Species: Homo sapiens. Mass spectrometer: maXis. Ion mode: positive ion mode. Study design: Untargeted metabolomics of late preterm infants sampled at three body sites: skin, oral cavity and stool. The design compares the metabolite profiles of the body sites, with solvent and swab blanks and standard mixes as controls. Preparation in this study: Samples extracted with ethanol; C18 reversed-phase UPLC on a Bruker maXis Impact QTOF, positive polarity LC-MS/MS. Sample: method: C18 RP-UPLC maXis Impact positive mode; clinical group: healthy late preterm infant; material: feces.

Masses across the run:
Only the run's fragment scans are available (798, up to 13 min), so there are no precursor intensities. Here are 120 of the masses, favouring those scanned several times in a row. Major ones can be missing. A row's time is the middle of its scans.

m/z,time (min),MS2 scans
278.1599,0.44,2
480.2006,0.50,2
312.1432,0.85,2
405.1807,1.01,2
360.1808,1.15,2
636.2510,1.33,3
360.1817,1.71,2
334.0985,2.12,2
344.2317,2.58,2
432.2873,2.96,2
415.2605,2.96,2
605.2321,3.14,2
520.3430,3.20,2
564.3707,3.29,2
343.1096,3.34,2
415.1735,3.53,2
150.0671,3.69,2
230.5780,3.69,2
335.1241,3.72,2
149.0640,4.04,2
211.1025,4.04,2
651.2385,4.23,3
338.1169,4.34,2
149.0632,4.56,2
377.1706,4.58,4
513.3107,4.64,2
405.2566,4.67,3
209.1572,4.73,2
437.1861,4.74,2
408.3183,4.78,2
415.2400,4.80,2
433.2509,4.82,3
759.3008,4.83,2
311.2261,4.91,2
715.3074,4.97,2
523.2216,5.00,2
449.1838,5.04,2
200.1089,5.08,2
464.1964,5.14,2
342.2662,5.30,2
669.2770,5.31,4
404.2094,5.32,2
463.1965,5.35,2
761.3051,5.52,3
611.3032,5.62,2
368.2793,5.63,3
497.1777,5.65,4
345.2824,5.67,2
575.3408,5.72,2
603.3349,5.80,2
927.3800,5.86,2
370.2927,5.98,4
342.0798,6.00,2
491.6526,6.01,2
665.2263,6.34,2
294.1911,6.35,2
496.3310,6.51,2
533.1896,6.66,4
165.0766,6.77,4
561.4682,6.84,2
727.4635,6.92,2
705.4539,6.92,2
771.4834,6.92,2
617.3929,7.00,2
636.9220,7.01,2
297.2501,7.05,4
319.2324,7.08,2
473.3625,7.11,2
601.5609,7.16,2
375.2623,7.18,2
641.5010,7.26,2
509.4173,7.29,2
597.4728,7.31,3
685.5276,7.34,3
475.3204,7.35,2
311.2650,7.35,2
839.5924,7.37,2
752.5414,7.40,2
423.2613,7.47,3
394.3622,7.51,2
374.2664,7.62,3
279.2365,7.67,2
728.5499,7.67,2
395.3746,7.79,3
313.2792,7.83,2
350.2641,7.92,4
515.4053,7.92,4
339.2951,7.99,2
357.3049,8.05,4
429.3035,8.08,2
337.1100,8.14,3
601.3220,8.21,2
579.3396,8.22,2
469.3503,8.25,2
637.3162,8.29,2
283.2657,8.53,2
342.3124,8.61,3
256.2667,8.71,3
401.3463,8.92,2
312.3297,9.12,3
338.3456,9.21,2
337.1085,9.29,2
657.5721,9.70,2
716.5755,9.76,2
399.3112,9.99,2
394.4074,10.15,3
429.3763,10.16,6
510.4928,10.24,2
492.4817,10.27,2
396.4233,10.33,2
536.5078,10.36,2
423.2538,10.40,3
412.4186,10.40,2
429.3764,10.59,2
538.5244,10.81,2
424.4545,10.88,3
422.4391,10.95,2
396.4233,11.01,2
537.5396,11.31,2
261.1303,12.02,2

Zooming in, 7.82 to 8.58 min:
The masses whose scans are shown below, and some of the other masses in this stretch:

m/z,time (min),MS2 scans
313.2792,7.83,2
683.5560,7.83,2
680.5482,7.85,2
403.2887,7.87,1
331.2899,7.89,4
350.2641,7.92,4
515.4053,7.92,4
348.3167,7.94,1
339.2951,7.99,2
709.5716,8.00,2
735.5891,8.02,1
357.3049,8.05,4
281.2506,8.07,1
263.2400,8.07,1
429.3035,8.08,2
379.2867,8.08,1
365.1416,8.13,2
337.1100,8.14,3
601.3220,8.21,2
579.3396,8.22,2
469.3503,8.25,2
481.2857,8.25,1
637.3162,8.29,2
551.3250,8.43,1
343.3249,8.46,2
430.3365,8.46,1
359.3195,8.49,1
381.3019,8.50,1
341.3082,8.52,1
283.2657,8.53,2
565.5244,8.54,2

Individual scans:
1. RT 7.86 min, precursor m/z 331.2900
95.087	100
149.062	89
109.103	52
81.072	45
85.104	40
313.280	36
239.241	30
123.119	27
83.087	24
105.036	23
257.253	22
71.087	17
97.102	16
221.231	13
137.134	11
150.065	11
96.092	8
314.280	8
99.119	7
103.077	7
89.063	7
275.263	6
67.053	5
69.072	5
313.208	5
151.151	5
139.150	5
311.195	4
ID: Ion formula probably C19H39O4+. This ion alone may not settle the call. Estimated probability 0.68.
Peak formulas, by exact mass: 67.053 C5H7+ | 69.072 C5H9+ | 71.087 C5H11+ | 81.072 C6H9+ | 83.087 C6H11+ | 85.104 C6H13+ | 95.087 C7H11+ | 97.102 C7H13+ | 99.119 C7H15+ | 103.077 C5H11O2+ | 109.103 C8H13+ | 123.119 C9H15+ | 137.134 C10H17+ | 139.150 C10H19+ | 239.241 C16H31O+ (C3H8O3 lost) | 275.263 C16H35O3+ (C3H4O lost)

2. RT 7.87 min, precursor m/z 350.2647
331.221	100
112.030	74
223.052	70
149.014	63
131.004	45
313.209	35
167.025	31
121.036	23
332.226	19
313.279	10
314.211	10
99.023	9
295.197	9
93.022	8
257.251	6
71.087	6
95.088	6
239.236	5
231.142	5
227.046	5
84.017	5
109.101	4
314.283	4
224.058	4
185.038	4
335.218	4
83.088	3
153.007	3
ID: Low-mass fragments fit 95.088 C7H11+, 71.087 C5H11+.

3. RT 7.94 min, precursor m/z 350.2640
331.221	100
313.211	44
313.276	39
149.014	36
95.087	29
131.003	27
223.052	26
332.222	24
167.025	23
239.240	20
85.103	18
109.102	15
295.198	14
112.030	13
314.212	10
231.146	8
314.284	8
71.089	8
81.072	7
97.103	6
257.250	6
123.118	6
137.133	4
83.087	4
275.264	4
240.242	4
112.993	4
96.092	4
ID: Low-mass fragments fit 97.103 C7H13+, 95.087 C7H11+, 85.103 C6H13+, 81.072 C6H9+.

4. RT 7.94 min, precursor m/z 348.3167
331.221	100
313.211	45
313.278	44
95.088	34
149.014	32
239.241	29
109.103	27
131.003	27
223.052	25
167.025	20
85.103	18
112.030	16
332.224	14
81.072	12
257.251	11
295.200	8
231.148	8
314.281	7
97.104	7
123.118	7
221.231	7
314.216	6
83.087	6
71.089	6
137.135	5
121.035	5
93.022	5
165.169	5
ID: Likely formula C19H38O4 ([M+NH4]+, ion C19H42NO4+). Much of the strong signal is not assigned to this ion.

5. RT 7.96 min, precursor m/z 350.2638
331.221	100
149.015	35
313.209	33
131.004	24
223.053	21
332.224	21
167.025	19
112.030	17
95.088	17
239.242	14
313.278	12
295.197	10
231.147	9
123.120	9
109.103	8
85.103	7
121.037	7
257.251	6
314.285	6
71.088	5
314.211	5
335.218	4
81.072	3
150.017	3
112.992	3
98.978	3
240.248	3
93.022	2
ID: Low-mass fragments fit 123.120 C9H15+, 109.103 C8H13+, 85.103 C6H13+.

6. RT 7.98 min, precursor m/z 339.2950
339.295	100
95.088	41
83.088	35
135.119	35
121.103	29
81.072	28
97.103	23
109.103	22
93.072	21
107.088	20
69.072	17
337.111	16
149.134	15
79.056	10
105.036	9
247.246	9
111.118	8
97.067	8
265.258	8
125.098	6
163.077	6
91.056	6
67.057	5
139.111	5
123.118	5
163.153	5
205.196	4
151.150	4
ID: Tentatively the lipid MG 18:1 (C21H40O4, [M+H-H2O]+). Estimated probability 0.50.
Peak formulas, by exact mass: 69.072 C5H9+ | 79.056 C6H7+ | 81.072 C6H9+ | 83.088 C6H11+ | 91.056 C7H7+ | 93.072 C7H9+ | 95.088 C7H11+ | 97.067 C6H9O+ | 97.103 C7H13+ | 107.088 C8H11+ | 109.103 C8H13+ | 111.118 C8H15+ | 121.103 C9H13+ | 123.118 C9H15+ | 125.098 C8H13O+ | 135.119 C10H15+ | 139.111 C9H15O+ | 149.134 C11H17+ | 151.150 C11H19+ | 205.196 C15H25+ | 247.246 C18H31+ (C3H8O3 lost) | 265.258 C18H33O+ (C3H6O2 lost) | 339.295 C21H39O3+ (precursor)

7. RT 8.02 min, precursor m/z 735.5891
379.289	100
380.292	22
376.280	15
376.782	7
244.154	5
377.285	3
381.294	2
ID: Appears at about the same time as scan 6, and the two masses fit one molecule, C21H40O4, as [M+H-H2O]+ there and [2M+Na]+ here. So this ion is probably C42H80NaO8+.

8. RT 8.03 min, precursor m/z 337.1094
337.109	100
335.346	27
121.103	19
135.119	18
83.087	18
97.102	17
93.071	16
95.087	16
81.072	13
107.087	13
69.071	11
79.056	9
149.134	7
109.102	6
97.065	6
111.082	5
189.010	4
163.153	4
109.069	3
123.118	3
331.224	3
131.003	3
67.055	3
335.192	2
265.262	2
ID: Ion formula probably C18H18NaO5+. This ion alone may not settle the call. Estimated probability 0.88.
Peak formulas, by exact mass: 67.055 C5H7+ | 69.071 C5H9+ | 79.056 C6H7+ | 81.072 C6H9+ | 83.087 C6H11+ | 93.071 C7H9+ | 95.087 C7H11+ | 97.065 C6H9O+ | 97.102 C7H13+ | 107.087 C8H11+ | 109.102 C8H13+ | 111.082 C7H11O+ | 121.103 C9H13+ | 135.119 C10H15+ | 337.109 C18H18NaO5+ (precursor)

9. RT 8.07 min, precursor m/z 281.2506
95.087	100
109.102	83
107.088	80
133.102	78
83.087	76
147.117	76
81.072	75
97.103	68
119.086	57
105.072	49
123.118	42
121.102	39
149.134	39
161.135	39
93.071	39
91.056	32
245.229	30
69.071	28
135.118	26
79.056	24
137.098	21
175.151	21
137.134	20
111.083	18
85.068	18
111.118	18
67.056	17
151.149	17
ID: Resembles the [M+H]+ spectrum of FA 16:1 (m/z 255.2319); the precursor differs by +C2H2. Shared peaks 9, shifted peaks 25. Ion C18H33O2+, neutral C18H32O2. Reads as C2H2 more (two carbons and a double bond). The link is tentative.
Peak formulas, by exact mass: 67.056 C5H7+ | 69.071 C5H9+ | 79.056 C6H7+ | 81.072 C6H9+ | 83.087 C6H11+ | 91.056 C7H7+ | 93.071 C7H9+ | 95.087 C7H11+ | 97.103 C7H13+ | 105.072 C8H9+ | 107.088 C8H11+ | 109.102 C8H13+ | 111.083 C7H11O+ | 111.118 C8H15+ | 119.086 C9H11+ | 121.102 C9H13+ | 123.118 C9H15+ | 133.102 C10H13+ | 135.118 C10H15+ | 137.098 C9H13O+ | 137.134 C10H17+ | 147.117 C11H15+ | 149.134 C11H17+ | 151.149 C11H19+

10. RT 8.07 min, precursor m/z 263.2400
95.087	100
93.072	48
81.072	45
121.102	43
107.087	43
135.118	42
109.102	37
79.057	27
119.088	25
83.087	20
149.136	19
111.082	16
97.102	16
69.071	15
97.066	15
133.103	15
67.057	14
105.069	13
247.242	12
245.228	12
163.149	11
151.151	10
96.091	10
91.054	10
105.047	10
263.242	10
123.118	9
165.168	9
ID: Elutes with scan 9, and the two masses fit one molecule, C18H32O2, as [M+H]+ there and [M+H-H2O]+ here. So this ion is probably C18H31O+.
Peak formulas, by exact mass: 69.071 C5H9+ | 79.057 C6H7+ | 81.072 C6H9+ | 83.087 C6H11+ | 91.054 C7H7+ | 93.072 C7H9+ | 95.087 C7H11+ | 97.066 C6H9O+ | 97.102 C7H13+ | 105.069 C8H9+ | 107.087 C8H11+ | 109.102 C8H13+ | 111.082 C7H11O+ | 119.088 C9H11+ | 121.102 C9H13+ | 123.118 C9H15+ | 133.103 C10H13+ | 135.118 C10H15+ | 151.151 C11H19+ | 163.149 C12H19+ | 245.228 C18H29+ (H2O lost) | 263.242 C18H31O+ (precursor)

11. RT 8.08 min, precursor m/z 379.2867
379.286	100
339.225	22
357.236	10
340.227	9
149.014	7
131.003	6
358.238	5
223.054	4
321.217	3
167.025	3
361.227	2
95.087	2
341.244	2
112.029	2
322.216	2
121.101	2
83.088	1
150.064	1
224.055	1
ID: Ion formula probably C23H39O4+. A better scan would help confirm this.

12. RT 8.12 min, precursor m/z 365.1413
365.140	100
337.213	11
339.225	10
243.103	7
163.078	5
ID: Composition C20H22NaO5+; not identified further. A better scan would help confirm this.

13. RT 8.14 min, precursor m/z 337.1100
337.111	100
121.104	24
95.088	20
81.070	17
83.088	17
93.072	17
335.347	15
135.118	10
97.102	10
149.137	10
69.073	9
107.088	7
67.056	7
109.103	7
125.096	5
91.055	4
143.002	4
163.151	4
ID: Likely Diethylene glycol dibenzoate, O=C(OCCOCCOC(=O)c1ccccc1)c1ccccc1 (C18H18O5, [M+Na]+). This ion alone may not settle the call. Estimated probability 0.75.
Peak formulas, by exact mass: 67.056 C5H7+ | 81.070 C6H9+ | 91.055 C7H7+ | 93.072 C7H9+ | 95.088 C7H11+ | 97.102 C7H13+ | 109.103 C8H13+ | 121.104 C9H13+ | 135.118 C10H15+ | 337.111 C18H18NaO5+ (precursor)

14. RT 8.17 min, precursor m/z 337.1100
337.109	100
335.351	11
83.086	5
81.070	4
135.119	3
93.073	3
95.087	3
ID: Composition C18H18NaO5+; not identified further. This ion alone may not settle the call. Estimated probability 0.93.
Peak formulas, by exact mass: 81.070 C6H9+ | 83.086 C6H11+ | 95.087 C7H11+ | 135.119 C10H15+ | 337.109 C18H18NaO5+ (precursor)

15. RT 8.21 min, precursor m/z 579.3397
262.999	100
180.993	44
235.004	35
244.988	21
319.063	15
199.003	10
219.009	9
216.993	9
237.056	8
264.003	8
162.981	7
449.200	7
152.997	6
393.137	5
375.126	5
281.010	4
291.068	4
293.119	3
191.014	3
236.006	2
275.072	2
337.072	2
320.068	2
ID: Ion formula probably C28H52O10P+. A better scan would help confirm this.

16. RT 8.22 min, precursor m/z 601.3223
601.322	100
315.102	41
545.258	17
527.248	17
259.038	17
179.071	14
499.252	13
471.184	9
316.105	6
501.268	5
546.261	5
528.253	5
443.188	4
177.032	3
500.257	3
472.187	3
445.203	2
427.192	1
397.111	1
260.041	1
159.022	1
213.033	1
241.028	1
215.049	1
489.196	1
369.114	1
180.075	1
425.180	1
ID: Ion formula probably C28H51NaO10P+. A better scan would help confirm this. Estimated probability 0.72.
Peak formulas, by exact mass: 471.184 C20H33NaO9P+ | 545.258 C24H43NaO10P+ (C4H8 lost) | 601.322 C28H51NaO10P+ (precursor)

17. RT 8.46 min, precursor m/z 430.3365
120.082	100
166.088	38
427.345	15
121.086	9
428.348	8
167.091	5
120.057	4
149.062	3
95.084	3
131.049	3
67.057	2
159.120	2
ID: Likely formula C27H43NO3 ([M+H]+, ion C27H44NO3+). Estimated probability 0.98. Class: Carboxylic acids and derivatives.
Peak formulas, by exact mass: 120.082 C8H10N+ | 166.088 C9H12NO2+

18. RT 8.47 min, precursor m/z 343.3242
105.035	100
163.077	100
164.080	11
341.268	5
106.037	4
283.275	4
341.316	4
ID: Composition C21H43O3+; not identified further. A better scan would help confirm this. Much of the strong signal is not assigned to this ion.

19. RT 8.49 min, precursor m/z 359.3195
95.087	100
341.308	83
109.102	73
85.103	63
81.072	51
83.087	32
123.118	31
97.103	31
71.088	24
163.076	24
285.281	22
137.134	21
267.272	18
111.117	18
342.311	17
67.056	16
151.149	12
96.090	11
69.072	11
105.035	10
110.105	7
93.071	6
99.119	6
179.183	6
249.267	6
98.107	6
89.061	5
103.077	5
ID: Likely the lipid MG 18:0 (C21H42O4, [M+H]+). Estimated probability 0.72.
Peak formulas, by exact mass: 67.056 C5H7+ | 69.072 C5H9+ | 71.088 C5H11+ | 81.072 C6H9+ | 83.087 C6H11+ | 85.103 C6H13+ | 93.071 C7H9+ | 95.087 C7H11+ | 97.103 C7H13+ | 99.119 C7H15+ | 103.077 C5H11O2+ | 109.102 C8H13+ | 111.117 C8H15+ | 123.118 C9H15+ | 137.134 C10H17+ | 151.149 C11H19+ | 179.183 C13H23+ | 267.272 C18H35O+ (C3H8O3 lost) | 285.281 C18H37O2+ (C3H6O2 lost) | 341.308 C21H41O3+ (H2O lost)

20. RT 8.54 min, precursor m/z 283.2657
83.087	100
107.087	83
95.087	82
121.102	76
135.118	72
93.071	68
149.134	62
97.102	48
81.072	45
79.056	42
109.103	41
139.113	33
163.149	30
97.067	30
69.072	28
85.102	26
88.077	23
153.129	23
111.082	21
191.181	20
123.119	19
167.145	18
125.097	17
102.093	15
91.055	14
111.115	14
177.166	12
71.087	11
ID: Likely formula C18H34O2 ([M+H]+, ion C18H35O2+). Estimated probability 0.85.
Peak formulas, by exact mass: 69.072 C5H9+ | 71.087 C5H11+ | 79.056 C6H7+ | 81.072 C6H9+ | 83.087 C6H11+ | 85.102 C6H13+ | 91.055 C7H7+ | 93.071 C7H9+ | 95.087 C7H11+ | 97.067 C6H9O+ | 97.102 C7H13+ | 107.087 C8H11+ | 109.103 C8H13+ | 111.082 C7H11O+ | 121.102 C9H13+ | 123.119 C9H15+ | 125.097 C8H13O+ | 135.118 C10H15+ | 139.113 C9H15O+ | 149.134 C11H17+ | 153.129 C10H17O+ | 167.145 C11H19O+

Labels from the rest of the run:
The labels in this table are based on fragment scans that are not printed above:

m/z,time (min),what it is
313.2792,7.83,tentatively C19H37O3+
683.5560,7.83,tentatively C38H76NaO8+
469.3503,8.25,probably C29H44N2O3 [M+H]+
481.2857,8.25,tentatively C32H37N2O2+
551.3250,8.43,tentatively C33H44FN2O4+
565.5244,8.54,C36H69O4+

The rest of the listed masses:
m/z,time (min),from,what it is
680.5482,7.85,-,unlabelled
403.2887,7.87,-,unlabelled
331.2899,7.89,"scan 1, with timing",probably [M+H]+ of the molecule that gives 348.3167 (C19H38O4)
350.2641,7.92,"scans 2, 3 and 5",unlabelled
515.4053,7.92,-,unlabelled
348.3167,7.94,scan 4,probably C19H38O4 [M+NH4]+ (the spectrum may be mixed)
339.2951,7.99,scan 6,"tentatively MG 18:1, C21H40O4 [M+H-H2O]+"
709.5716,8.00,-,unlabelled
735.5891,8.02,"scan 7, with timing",probably [2M+Na]+ of the molecule that gives 339.2951 (tentatively MG 18:1)
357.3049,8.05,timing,probably [M+H]+ of the molecule that gives 339.2951 (tentatively MG 18:1)
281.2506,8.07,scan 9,probably C18H32O2 [M+H]+
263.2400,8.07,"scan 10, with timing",probably [M+H-H2O]+ of the molecule that gives 281.2506 (C18H32O2)
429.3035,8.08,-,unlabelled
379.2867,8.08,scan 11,tentatively C23H39O4+
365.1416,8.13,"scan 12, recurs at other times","probably C20H22NaO5+ (perhaps background, or a peak's tail)"
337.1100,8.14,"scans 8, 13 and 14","likely Diethylene glycol dibenzoate, C18H18O5 [M+Na]+, usually a lab contaminant"
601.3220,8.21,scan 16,tentatively C28H51NaO10P+
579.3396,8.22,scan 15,tentatively C28H52O10P+
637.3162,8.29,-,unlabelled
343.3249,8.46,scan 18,probably C21H43O3+ (the spectrum may be mixed)
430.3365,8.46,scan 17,probably C27H43NO3 [M+H]+
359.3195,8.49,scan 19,"likely MG 18:0, C21H42O4 [M+H]+"
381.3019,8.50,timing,probably [M+Na]+ of the molecule that gives 359.3195 (likely MG 18:0)
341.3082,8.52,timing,probably [M+H-H2O]+ of the molecule that gives 359.3195 (likely MG 18:0)
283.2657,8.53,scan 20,probably C18H34O2 [M+H]+

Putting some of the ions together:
- At 7.94 min, 2 masses probably come from one molecule, C19H38O4: 348.3167 [M+NH4]+ and 331.2899 [M+H]+.
- At 7.99 min, 3 masses probably come from one molecule, tentatively MG 18:1 (C21H40O4): 339.2951 [M+H-H2O]+, 357.3049 [M+H]+ and 735.5891 [2M+Na]+.
- At 8.07 min, 2 masses probably come from one molecule, C18H32O2: 281.2506 [M+H]+ and 263.2400 [M+H-H2O]+.
- At 8.49 min, 3 masses probably come from one molecule, likely MG 18:0 (C21H42O4): 359.3195 [M+H]+, 381.3019 [M+Na]+ and 341.3082 [M+H-H2O]+.